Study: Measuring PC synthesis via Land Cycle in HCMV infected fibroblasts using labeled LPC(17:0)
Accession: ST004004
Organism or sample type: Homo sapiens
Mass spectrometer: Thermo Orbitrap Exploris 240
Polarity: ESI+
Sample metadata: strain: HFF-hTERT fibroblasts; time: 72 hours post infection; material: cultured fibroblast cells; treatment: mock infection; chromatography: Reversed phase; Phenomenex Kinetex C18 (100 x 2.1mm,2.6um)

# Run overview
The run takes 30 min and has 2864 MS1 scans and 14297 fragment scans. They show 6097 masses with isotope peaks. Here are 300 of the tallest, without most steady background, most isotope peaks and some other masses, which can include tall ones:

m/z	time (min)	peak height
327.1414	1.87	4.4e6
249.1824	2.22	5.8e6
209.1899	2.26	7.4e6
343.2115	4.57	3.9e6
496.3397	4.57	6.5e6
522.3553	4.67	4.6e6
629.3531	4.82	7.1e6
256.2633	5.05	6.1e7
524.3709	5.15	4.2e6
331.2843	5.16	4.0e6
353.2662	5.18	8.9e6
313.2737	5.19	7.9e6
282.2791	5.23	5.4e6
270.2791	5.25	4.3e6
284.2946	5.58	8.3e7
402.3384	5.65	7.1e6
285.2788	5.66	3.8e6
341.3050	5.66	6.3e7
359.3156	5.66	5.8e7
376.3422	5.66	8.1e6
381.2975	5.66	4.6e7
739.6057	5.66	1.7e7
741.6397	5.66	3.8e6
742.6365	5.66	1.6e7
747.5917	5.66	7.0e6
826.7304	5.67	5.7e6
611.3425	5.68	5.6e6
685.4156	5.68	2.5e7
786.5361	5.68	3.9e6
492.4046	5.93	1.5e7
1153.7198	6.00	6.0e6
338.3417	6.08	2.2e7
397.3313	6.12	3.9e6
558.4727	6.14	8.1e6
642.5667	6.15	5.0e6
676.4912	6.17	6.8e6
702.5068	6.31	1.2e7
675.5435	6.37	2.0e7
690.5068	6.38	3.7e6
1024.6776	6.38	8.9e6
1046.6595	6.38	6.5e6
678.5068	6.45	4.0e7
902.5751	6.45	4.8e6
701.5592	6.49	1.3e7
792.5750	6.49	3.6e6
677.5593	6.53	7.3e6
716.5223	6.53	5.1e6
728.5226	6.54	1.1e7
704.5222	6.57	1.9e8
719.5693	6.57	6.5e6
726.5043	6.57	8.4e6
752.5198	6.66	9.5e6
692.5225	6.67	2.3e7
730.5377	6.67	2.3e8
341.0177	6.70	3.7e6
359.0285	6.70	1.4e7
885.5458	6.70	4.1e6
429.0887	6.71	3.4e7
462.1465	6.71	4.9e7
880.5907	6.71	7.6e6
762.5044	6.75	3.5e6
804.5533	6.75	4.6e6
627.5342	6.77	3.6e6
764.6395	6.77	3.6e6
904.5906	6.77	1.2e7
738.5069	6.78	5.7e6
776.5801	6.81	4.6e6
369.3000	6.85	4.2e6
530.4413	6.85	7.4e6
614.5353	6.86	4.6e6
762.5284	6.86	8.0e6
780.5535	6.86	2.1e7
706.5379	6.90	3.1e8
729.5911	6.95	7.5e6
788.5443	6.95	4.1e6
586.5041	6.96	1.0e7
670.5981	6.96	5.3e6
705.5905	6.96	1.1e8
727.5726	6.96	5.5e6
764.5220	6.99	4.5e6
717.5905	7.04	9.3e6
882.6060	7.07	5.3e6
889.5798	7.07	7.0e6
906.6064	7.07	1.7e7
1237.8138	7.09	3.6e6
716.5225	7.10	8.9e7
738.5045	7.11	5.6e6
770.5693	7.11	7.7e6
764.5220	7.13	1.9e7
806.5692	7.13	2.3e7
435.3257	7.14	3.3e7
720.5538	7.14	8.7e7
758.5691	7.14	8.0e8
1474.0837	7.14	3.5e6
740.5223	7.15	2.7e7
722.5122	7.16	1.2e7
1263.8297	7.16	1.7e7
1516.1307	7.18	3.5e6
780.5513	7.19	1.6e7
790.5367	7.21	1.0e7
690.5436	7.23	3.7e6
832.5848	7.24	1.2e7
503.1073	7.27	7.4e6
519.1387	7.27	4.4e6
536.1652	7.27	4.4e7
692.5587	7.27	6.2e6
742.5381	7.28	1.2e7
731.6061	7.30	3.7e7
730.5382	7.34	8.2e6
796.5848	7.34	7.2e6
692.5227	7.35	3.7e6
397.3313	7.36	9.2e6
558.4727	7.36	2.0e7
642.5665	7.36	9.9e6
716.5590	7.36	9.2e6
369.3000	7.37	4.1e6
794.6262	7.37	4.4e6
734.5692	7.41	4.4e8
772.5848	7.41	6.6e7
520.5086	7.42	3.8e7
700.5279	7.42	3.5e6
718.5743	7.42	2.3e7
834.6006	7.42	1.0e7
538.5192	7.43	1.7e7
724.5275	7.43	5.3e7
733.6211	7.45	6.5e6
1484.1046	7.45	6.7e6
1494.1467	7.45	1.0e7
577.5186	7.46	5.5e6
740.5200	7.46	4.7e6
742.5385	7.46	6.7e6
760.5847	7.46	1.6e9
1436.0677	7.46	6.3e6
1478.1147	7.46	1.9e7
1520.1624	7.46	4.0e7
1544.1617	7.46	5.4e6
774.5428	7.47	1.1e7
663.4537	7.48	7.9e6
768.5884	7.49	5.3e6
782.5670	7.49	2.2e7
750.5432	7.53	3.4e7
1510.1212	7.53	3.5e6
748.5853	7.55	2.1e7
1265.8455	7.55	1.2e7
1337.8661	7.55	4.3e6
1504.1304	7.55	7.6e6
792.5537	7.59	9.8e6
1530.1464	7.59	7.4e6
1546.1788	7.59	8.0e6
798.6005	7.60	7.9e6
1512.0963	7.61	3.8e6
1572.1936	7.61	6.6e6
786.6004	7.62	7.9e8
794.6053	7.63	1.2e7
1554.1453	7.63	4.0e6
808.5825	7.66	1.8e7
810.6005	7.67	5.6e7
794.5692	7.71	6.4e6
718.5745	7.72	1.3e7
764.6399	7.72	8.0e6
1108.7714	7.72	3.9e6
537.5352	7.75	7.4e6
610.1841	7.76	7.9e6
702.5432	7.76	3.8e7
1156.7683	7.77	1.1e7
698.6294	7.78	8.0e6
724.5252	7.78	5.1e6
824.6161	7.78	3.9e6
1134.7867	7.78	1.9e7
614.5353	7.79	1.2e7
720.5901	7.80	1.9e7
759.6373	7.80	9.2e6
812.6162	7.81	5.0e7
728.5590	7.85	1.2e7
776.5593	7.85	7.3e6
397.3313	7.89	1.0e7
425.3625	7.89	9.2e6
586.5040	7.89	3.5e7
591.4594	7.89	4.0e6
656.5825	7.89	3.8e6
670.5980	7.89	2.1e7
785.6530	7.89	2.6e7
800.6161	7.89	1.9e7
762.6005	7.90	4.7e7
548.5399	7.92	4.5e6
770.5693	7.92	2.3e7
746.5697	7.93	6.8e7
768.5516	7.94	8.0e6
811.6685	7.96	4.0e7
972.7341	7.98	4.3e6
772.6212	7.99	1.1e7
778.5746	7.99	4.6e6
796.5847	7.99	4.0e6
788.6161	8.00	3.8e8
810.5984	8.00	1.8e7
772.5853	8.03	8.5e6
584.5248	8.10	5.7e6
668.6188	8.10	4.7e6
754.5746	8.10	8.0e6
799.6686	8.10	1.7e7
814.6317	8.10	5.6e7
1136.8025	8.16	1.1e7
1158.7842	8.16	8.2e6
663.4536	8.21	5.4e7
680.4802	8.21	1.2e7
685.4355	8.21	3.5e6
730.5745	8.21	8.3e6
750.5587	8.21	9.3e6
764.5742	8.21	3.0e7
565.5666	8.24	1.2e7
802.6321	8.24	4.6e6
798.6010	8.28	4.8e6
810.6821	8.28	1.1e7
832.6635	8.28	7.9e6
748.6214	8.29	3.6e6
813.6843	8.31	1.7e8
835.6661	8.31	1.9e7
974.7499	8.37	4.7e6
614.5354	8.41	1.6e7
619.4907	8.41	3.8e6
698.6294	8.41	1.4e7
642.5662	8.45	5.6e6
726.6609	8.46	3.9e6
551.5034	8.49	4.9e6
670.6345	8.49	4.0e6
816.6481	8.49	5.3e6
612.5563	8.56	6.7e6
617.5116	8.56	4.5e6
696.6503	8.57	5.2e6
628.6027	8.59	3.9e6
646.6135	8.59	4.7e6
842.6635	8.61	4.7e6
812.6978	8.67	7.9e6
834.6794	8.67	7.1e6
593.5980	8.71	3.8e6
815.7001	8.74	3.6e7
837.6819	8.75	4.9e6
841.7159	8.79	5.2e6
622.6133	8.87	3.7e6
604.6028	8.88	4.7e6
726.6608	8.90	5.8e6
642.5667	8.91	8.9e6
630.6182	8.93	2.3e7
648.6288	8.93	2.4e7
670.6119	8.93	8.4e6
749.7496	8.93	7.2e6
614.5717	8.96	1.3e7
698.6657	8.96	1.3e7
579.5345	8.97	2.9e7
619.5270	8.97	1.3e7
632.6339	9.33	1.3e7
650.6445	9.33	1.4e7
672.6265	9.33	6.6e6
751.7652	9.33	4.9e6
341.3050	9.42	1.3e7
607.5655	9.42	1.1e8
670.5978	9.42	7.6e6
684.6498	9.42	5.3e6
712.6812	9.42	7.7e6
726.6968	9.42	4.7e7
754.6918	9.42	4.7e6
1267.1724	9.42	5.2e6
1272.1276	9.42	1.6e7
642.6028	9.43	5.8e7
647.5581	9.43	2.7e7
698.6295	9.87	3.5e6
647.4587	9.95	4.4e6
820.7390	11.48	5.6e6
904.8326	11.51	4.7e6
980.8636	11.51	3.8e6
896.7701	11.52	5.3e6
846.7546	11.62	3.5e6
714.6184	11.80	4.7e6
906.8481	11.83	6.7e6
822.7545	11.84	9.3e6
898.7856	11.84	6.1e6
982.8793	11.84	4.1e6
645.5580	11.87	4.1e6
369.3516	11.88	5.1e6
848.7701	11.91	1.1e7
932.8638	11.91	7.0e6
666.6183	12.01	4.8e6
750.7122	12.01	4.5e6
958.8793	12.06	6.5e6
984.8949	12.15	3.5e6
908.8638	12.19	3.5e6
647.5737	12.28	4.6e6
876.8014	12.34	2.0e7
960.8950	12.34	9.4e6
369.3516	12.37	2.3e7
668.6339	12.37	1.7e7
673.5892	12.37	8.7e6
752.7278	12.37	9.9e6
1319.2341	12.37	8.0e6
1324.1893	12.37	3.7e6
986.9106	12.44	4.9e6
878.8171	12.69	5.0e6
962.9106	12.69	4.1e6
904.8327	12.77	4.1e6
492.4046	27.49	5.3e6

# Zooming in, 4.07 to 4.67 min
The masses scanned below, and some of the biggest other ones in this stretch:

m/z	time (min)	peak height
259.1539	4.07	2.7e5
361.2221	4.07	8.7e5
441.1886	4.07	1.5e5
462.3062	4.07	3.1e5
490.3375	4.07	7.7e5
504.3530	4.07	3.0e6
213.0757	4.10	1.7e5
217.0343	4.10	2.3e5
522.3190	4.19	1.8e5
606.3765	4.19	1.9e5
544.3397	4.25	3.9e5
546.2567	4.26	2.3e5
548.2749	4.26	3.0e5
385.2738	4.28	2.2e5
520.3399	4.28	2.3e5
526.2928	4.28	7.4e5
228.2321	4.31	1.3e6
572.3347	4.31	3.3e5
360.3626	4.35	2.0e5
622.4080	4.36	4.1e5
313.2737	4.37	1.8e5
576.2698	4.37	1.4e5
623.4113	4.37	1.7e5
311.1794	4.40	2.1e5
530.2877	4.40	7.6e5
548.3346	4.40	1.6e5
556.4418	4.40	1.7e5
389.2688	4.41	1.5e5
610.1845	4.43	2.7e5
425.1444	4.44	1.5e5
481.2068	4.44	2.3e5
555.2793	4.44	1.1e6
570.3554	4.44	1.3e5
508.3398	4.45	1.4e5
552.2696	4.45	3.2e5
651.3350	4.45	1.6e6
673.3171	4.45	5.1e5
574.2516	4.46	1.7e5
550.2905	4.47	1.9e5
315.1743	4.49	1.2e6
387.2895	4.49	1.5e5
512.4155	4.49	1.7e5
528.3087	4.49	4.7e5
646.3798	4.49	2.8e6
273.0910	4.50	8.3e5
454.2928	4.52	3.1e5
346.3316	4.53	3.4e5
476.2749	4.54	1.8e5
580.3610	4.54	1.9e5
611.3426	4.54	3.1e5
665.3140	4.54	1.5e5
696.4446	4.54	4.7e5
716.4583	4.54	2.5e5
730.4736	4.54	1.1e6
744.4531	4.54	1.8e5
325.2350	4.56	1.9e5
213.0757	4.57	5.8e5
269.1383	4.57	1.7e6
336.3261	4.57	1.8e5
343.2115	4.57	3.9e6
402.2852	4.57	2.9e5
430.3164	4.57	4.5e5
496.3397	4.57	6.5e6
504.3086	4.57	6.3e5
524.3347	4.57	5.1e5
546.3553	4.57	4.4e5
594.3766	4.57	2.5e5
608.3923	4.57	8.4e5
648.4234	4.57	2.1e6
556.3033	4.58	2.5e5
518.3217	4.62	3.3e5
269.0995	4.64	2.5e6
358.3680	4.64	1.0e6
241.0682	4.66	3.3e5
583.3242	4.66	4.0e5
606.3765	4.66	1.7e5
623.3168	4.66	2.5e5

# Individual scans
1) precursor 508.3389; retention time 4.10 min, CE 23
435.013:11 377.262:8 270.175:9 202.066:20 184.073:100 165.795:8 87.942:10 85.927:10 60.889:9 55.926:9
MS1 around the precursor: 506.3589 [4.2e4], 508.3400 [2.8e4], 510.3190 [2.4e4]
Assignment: Probably LPC 17:1, C25H50NO7P, as [M+H]+. This scan alone may not settle the call. Confidence 0.77.
Annotated peaks: 184.073 = C5H15NO4P+

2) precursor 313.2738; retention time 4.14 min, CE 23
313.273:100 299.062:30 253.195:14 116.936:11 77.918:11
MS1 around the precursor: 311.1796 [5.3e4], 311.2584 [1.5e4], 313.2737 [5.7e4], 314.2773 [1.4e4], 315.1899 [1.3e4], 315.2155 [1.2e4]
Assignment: Tentative composition C19H37O3+. This scan alone may not settle the call.

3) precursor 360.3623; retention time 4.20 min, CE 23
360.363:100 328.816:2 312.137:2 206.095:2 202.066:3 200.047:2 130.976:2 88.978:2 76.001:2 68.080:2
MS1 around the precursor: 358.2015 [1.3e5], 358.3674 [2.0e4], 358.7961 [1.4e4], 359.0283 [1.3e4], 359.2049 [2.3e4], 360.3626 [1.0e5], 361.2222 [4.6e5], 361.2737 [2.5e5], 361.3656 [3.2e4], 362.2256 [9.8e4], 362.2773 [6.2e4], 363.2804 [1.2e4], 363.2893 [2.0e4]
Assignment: Tentative composition C25H46N+. This scan alone may not settle the call.

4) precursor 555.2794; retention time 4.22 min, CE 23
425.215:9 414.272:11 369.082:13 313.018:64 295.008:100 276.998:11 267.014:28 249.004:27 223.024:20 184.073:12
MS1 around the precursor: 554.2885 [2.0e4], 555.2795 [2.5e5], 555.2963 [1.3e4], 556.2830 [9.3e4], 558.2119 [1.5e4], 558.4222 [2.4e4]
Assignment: Tentative composition C28H43O11+. Confidence 0.53.
Annotated peaks: 223.024 = C10H7O6+ | 267.014 = C11H7O8+ | 295.008 = C12H7O9+ | 313.018 = C12H9O10+ | 369.082 = C16H17O10+

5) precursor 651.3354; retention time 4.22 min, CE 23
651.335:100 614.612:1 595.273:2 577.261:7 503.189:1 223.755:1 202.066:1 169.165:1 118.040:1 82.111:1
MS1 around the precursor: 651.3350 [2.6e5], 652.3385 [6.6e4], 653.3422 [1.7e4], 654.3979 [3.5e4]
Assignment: Tentative composition C32H52NaO12+. This scan alone may not settle the call. Confidence 0.82.
Annotated peaks: 577.261 = C28H42NaO11+ loss of C4H10O | 595.273 = C28H44NaO12+ loss of C4H8 | 651.335 = C32H52NaO12+ (precursor)

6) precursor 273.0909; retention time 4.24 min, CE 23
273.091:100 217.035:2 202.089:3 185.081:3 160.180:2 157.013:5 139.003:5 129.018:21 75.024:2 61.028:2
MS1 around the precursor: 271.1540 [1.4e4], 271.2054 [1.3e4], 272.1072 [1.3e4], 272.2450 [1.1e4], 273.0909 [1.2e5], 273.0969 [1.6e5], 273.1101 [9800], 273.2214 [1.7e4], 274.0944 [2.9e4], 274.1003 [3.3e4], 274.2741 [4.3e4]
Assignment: Tentative composition C19H13O2+. This scan alone may not settle the call. The spectrum may be mixed.

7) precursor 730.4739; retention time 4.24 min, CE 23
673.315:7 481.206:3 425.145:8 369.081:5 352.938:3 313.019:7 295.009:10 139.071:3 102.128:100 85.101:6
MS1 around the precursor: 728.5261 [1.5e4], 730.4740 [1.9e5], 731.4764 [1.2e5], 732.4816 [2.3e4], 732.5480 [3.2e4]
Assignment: No confident match or formula.

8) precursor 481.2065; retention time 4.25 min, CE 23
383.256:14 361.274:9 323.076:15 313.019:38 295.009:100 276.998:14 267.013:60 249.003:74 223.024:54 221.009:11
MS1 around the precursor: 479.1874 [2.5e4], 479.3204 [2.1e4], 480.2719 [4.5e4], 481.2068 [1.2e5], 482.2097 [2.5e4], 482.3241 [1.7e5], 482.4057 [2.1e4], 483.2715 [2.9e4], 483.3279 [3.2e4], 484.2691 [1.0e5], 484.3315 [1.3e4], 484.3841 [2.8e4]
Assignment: Ion C24H33O10+, likely [M+H]+ of C24H32O10; structure open. Confidence 0.78.
Annotated peaks: 223.024 = C10H7O6+ | 267.013 = C11H7O8+ | 295.009 = C12H7O9+ | 313.019 = C12H9O10+ | 323.076 = C15H15O8+

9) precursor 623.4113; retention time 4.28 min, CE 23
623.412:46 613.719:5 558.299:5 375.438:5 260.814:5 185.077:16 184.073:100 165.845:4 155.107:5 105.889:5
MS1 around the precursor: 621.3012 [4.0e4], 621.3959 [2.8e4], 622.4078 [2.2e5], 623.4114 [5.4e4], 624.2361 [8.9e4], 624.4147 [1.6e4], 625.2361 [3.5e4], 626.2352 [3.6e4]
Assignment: Probably PC 23:1;O, C31H60NO9P, as [M+H]+. The selected precursor is its M+1 isotope peak. Confidence 0.75.

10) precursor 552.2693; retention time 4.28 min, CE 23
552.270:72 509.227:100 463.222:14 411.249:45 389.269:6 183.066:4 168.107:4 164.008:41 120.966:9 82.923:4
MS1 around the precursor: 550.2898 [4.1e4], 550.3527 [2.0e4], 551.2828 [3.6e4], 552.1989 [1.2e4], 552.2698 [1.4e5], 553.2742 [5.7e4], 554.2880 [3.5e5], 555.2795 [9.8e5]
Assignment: Tentative composition C26H44NNaO8P+.
Annotated peaks: 164.008 = C2H8NNaO4P+ | 389.269 = C24H37O4+ | 411.249 = C24H36NaO4+ | 463.222 = C23H37NaO6P+ loss of C3H7NO2 | 509.227 = C24H39NaO8P+ loss of C2H5N | 552.270 = C26H44NNaO8P+ (precursor)

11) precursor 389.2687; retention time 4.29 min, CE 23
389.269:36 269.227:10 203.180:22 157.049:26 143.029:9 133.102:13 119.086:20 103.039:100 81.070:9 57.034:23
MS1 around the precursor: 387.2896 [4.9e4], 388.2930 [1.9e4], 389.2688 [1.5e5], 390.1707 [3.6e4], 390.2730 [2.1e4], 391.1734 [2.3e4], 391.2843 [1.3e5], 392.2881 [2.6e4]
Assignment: Tentative composition C24H37O4+. This scan alone may not settle the call. Confidence 0.70.
Annotated peaks: 57.034 = C3H5O+ | 81.070 = C6H9+ | 103.039 = C4H7O3+ | 119.086 = C9H11+ | 133.102 = C10H13+ | 157.049 = C7H9O4+ | 203.180 = C15H23+ | 269.227 = C20H29+ | 389.269 = C24H37O4+ (precursor)

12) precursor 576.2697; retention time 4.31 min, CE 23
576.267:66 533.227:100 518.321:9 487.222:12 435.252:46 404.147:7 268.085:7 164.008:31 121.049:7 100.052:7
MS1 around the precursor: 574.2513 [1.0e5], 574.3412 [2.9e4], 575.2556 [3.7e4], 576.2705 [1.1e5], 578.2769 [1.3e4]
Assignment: Losses from the precursor: C2H8NO4P to 435.252.

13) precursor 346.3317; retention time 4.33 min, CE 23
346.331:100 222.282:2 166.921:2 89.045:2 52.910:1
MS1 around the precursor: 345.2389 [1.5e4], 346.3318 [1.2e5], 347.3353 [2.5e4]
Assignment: Tentative composition C20H44NO3+.

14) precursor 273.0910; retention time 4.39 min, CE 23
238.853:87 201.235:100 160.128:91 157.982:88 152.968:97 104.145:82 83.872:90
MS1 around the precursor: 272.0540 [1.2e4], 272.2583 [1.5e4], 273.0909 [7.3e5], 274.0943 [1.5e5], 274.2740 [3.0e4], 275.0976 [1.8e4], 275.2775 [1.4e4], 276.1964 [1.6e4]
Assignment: Tentative composition C19H13O2+. This scan alone may not settle the call. Much of the strong signal is not assigned to this ion.

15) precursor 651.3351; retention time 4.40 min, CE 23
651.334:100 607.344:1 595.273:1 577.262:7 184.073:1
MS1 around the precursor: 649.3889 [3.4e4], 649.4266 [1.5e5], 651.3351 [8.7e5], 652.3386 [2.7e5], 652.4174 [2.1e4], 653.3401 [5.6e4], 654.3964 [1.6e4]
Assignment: Tentative composition C32H52NaO12+. Confidence 0.83.
Annotated peaks: 577.262 = C28H42NaO11+ loss of C4H10O | 595.273 = C28H44NaO12+ loss of C4H8 | 607.344 = C31H52NaO10+ loss of CO2 | 651.334 = C32H52NaO12+ (precursor)

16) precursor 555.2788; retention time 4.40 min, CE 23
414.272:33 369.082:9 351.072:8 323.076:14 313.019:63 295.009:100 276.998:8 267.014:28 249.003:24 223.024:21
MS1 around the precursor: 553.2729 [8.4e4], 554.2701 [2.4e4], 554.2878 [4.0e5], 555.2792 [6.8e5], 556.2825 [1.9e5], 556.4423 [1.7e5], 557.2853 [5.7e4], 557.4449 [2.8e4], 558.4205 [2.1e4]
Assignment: Tentative composition C28H43O11+. Confidence 0.53.
Annotated peaks: 223.024 = C10H7O6+ | 267.014 = C11H7O8+ | 295.009 = C12H7O9+ | 313.019 = C12H9O10+ | 323.076 = C15H15O8+ | 369.082 = C16H17O10+

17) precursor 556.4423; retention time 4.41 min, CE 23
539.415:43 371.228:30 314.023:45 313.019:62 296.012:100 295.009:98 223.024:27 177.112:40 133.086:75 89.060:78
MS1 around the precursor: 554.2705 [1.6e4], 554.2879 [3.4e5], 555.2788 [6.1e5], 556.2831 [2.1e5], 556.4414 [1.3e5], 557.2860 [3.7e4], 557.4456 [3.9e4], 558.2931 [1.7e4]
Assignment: Ion formula C28H62NO9+; adduct and structure open. The spectrum may be mixed.

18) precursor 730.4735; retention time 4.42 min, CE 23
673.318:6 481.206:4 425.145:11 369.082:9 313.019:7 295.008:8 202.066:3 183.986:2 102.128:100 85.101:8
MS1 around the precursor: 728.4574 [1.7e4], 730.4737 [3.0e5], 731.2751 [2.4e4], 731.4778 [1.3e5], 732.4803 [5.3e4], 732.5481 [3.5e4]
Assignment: Tentative formulas, best first: C38H68NO12+ 0.85. If C38H68NO12+: fragments: 369.082 C16H17O10+, 313.019 C12H9O10+, 295.008 C12H7O9+, 102.128 C6H16N+, 85.101 C6H13+.

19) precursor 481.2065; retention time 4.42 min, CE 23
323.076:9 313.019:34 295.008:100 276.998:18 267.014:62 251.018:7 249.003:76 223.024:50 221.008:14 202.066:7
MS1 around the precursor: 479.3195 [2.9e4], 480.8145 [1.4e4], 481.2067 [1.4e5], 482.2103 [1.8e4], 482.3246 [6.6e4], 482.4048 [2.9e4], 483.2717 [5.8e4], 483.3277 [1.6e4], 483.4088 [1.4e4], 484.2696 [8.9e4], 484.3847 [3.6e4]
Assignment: Ion C24H33O10+, likely [M+H]+ of C24H32O10; structure open. Confidence 0.78.
Annotated peaks: 223.024 = C10H7O6+ | 251.018 = C11H7O7+ | 267.014 = C11H7O8+ | 295.008 = C12H7O9+ | 313.019 = C12H9O10+ | 323.076 = C15H15O8+

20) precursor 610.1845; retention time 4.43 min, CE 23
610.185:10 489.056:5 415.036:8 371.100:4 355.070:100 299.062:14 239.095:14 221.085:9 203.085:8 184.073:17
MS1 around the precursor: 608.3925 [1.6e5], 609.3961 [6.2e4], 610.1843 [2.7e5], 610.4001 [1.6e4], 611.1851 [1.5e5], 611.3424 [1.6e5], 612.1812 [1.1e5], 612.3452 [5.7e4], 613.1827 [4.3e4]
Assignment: Reads as siloxane background ion. Confidence 0.95.

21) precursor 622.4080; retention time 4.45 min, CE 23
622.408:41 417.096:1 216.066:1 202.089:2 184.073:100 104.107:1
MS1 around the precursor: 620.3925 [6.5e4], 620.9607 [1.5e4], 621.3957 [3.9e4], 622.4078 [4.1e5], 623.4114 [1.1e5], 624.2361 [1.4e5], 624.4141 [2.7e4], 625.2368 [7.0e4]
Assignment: Probably PC 23:1;O, C31H60NO9P, as [M+H]+. Confidence 0.81.
Annotated peaks: 184.073 = C5H15NO4P+ | 622.408 = C31H61NO9P+ (precursor)

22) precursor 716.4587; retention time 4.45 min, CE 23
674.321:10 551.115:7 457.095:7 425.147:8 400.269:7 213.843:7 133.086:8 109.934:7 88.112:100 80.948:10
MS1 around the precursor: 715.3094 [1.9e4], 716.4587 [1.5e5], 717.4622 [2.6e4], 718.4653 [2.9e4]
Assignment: Tentative composition C37H66NO12+. This scan alone may not settle the call. Confidence 0.78.
Annotated peaks: 88.112 = C5H14N+ | 133.086 = C6H13O3+ | 400.269 = C21H38NO6+

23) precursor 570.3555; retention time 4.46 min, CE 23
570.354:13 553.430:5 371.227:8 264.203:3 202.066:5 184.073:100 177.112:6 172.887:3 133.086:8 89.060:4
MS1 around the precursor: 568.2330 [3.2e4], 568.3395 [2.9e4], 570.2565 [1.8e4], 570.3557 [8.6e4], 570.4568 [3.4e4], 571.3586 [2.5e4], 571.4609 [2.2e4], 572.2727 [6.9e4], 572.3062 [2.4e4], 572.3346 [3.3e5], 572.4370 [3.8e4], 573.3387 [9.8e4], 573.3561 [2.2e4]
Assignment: Ion C30H53NO7P+, likely [M+H]+ of C30H52NO7P; structure open. Confidence 0.83. Likely class: Glycerophospholipids.
Annotated peaks: 184.073 = C5H15NO4P+ | 202.066 = C15H8N+ | 570.354 = C30H53NO7P+ (precursor)

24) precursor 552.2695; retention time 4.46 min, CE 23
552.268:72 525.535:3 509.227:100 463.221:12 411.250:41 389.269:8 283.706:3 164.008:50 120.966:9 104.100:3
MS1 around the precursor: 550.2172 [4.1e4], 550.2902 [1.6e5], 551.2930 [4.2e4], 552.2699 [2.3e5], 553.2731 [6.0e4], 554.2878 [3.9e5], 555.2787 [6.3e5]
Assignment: Tentative composition C26H44NNaO8P+.
Annotated peaks: 164.008 = C2H8NNaO4P+ | 389.269 = C24H37O4+ | 411.250 = C24H36NaO4+ | 463.221 = C23H37NaO6P+ loss of C3H7NO2 | 509.227 = C24H39NaO8P+ loss of C2H5N | 552.268 = C26H44NNaO8P+ (precursor)

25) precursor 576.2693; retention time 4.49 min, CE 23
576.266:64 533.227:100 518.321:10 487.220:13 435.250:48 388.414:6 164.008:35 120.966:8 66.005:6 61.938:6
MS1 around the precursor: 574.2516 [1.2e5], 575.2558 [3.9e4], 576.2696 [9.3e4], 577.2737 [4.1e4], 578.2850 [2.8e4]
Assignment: Losses from the precursor: C2H8NO4P to 435.250.

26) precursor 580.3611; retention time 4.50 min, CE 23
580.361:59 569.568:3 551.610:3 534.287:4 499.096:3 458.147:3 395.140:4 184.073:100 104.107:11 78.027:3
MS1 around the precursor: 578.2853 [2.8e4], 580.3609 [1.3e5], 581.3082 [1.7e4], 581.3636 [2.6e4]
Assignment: Tentative composition C28H55NO9P+. Confidence 0.56. Likely class: Glycerophospholipids.
Annotated peaks: 104.107 = C5H14NO+ | 184.073 = C5H15NO4P+ | 580.361 = C28H55NO9P+ (precursor)

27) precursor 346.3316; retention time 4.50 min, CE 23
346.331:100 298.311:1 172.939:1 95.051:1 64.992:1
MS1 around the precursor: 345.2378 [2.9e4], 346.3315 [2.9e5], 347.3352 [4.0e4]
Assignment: Ion formula C20H44NO3+; adduct and structure open.

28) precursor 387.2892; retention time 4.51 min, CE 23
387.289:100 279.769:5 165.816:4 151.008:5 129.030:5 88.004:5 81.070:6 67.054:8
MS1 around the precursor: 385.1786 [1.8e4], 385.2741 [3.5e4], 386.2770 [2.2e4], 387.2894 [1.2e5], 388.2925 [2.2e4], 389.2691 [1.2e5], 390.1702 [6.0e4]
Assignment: Ion formula C25H39O3+; adduct and structure open. This scan alone may not settle the call.

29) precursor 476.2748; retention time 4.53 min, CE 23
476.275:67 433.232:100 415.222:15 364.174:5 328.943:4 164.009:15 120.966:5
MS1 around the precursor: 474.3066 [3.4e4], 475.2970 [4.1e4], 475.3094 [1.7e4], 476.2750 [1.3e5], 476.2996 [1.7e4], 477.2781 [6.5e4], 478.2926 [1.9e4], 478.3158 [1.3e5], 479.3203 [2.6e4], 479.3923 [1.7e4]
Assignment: A weak lead: LPE 16:0, C21H44NO7P, [M+Na]+. Confidence 0.59.
Annotated peaks: 164.009 = C2H8NNaO4P+ | 415.222 = C19H37NaO6P+ loss of C2H7NO | 433.232 = C19H39NaO7P+ loss of C2H5N | 476.275 = C21H44NNaO7P+ (precursor)

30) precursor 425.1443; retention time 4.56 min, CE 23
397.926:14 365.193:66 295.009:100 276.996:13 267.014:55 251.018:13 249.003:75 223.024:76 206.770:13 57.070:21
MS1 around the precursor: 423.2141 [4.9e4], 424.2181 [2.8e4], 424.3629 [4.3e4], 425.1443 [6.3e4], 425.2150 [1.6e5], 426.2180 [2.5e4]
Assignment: Tentative formulas, best first: C20H25O10+ 0.83. If C20H25O10+: peaks explained: 295.009 C12H7O9+, 267.014 C11H7O8+, 251.018 C11H7O7+, 223.024 C10H7O6+, 57.070 C4H9+. The spectrum may be mixed.

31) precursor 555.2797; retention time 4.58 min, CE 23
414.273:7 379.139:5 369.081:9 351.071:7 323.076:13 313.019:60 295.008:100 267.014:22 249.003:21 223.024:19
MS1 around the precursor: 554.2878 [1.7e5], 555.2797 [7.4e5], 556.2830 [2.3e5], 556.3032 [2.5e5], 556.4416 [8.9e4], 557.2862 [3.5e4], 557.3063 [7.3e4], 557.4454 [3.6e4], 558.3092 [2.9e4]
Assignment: Tentative composition C28H43O11+. Confidence 0.53.
Annotated peaks: 223.024 = C10H7O6+ | 267.014 = C11H7O8+ | 295.008 = C12H7O9+ | 313.019 = C12H9O10+ | 323.076 = C15H15O8+ | 369.081 = C16H17O10+ | 379.139 = C19H23O8+

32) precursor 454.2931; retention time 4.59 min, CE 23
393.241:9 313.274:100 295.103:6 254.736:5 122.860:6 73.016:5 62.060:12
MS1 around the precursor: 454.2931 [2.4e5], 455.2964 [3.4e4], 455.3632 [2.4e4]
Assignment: Elutes with scan 29, and together they fit one molecule, C21H44NO7P, as [M+Na]+ there and [M+H]+ here. lysophosphatidylethanolamine; LPE 16:0; C21H44NO7P; [M+H]+.
Annotated peaks: 62.060 = C2H8NO+ | 313.274 = C19H37O3+ | 393.241 = C19H38O6P+ loss of C2H7NO

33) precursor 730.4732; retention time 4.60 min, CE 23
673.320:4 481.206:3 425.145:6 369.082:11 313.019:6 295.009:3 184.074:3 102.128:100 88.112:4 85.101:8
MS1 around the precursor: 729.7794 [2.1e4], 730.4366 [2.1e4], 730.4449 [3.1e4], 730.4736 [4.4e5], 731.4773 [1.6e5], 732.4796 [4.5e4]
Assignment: Unknown.

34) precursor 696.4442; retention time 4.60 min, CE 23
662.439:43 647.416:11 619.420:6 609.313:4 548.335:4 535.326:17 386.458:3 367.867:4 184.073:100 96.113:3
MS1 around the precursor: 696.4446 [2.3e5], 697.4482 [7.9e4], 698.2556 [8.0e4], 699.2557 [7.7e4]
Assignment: Tentative formulas, best first: C39H63NNaO8+ 0.32.

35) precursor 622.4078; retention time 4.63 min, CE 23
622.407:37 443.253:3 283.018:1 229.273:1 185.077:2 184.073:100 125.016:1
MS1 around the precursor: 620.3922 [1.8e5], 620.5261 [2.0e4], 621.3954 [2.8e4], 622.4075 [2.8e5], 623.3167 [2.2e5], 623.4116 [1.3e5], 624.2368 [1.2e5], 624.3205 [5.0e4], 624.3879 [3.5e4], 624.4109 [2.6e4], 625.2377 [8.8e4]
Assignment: Ion formula C31H61NO9P+; adduct and structure open. Confidence 0.97.
Annotated peaks: 184.073 = C5H15NO4P+ | 622.407 = C31H61NO9P+ (precursor)

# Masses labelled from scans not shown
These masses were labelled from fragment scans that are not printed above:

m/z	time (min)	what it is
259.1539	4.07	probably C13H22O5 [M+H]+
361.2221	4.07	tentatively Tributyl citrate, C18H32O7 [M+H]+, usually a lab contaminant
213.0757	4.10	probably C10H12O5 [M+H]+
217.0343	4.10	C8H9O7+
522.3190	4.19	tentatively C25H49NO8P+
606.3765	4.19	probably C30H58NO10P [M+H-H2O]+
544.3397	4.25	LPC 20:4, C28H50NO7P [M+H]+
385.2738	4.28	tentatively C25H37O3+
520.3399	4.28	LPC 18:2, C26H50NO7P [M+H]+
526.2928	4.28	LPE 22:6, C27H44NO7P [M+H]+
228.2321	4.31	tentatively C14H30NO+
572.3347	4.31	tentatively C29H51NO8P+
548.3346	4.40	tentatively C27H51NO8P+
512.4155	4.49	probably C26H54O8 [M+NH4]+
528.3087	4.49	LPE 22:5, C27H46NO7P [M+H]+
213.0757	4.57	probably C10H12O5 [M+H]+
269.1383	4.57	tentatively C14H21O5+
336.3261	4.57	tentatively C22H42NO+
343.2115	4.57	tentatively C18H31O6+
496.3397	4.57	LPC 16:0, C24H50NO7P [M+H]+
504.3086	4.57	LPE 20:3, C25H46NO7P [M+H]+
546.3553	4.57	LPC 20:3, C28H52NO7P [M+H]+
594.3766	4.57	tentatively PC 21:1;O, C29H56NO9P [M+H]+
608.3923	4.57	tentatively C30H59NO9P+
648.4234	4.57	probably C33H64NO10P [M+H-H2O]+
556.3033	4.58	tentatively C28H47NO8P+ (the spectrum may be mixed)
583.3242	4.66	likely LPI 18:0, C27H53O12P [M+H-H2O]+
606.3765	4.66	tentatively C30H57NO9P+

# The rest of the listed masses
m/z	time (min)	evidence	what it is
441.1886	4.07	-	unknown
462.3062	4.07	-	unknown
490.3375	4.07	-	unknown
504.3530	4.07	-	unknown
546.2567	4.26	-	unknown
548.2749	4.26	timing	probably [M+Na]+ of the molecule that gives 526.2928 (LPE 22:6)
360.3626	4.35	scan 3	tentatively C25H46N+
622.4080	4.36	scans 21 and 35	likely PC 23:1;O, C31H60NO9P [M+H]+
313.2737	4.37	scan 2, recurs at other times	tentatively C19H37O3+ (perhaps background, or a peak's tail)
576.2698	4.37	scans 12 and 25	unknown
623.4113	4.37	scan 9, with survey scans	probably an isotope peak of 622.4080
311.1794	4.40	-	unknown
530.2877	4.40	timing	probably [M+H]+ of the molecule that gives 552.2696 (tentatively C26H44NO8P)
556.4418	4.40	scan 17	probably C28H62NO9+ (the spectrum may be mixed)
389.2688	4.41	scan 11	tentatively C24H37O4+
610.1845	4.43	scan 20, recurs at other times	probably a siloxane background ion (perhaps background, or a peak's tail)
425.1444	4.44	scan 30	unknown
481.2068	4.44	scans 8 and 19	probably C24H32O10 [M+H]+
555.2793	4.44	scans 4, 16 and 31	tentatively C28H43O11+
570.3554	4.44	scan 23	probably C30H52NO7P [M+H]+
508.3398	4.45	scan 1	likely LPC 17:1, C25H50NO7P [M+H]+
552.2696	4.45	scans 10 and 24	tentatively C26H44NNaO8P+, which with 530.2877 and 574.2516 fits [M+Na]+ of C26H44NO8P
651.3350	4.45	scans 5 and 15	tentatively C32H52NaO12+, which with 646.3798 and 673.3171 fits [M+Na]+ of C32H52O12
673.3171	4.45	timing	probably [M+2Na-H]+ of the molecule that gives 651.3350 (tentatively C32H52O12)
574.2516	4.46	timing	probably [M+2Na-H]+ of the molecule that gives 552.2696 (tentatively C26H44NO8P)
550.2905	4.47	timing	probably [M+Na]+ of the molecule that gives 528.3087 (LPE 22:5)
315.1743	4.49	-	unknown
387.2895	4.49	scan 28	probably C25H39O3+
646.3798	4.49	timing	probably [M+NH4]+ of the molecule that gives 651.3350 (tentatively C32H52O12)
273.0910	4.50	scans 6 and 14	tentatively C19H13O2+ (the spectrum may be mixed)
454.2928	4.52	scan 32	LPE 16:0, C21H44NO7P [M+H]+
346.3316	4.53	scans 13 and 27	tentatively C20H44NO3+
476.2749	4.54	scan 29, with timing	probably [M+Na]+ of the molecule that gives 454.2928 (LPE 16:0)
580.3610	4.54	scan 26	tentatively C28H55NO9P+
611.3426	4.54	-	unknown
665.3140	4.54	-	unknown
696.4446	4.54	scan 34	unknown
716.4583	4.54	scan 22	tentatively C37H66NO12+
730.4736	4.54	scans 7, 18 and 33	unknown
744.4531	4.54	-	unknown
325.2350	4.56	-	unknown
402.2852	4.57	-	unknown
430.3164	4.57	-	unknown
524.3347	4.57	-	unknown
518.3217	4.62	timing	probably [M+Na]+ of the molecule that gives 496.3397 (LPC 16:0)
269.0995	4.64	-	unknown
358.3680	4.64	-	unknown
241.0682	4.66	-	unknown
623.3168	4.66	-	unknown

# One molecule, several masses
- At 4.28 min, 2 masses probably come from one molecule, LPE 22:6 (C27H44NO7P): 526.2928 [M+H]+ and 548.2749 [M+Na]+.
- At 4.45 min, 3 masses probably come from one molecule, C32H52O12: 651.3350 [M+Na]+, 646.3798 [M+NH4]+ and 673.3171 [M+2Na-H]+.
- At 4.45 min, 3 masses probably come from one molecule, C26H44NO8P: 552.2696 [M+Na]+, 530.2877 [M+H]+ and 574.2516 [M+2Na-H]+.
- At 4.49 min, 2 masses probably come from one molecule, LPE 22:5 (C27H46NO7P): 528.3087 [M+H]+ and 550.2905 [M+Na]+.
- At 4.52 min, 2 masses probably come from one molecule, LPE 16:0 (C21H44NO7P): 454.2928 [M+H]+ and 476.2749 [M+Na]+.
- At 4.57 min, 2 masses probably come from one molecule, LPC 16:0 (C24H50NO7P): 496.3397 [M+H]+ and 518.3217 [M+Na]+.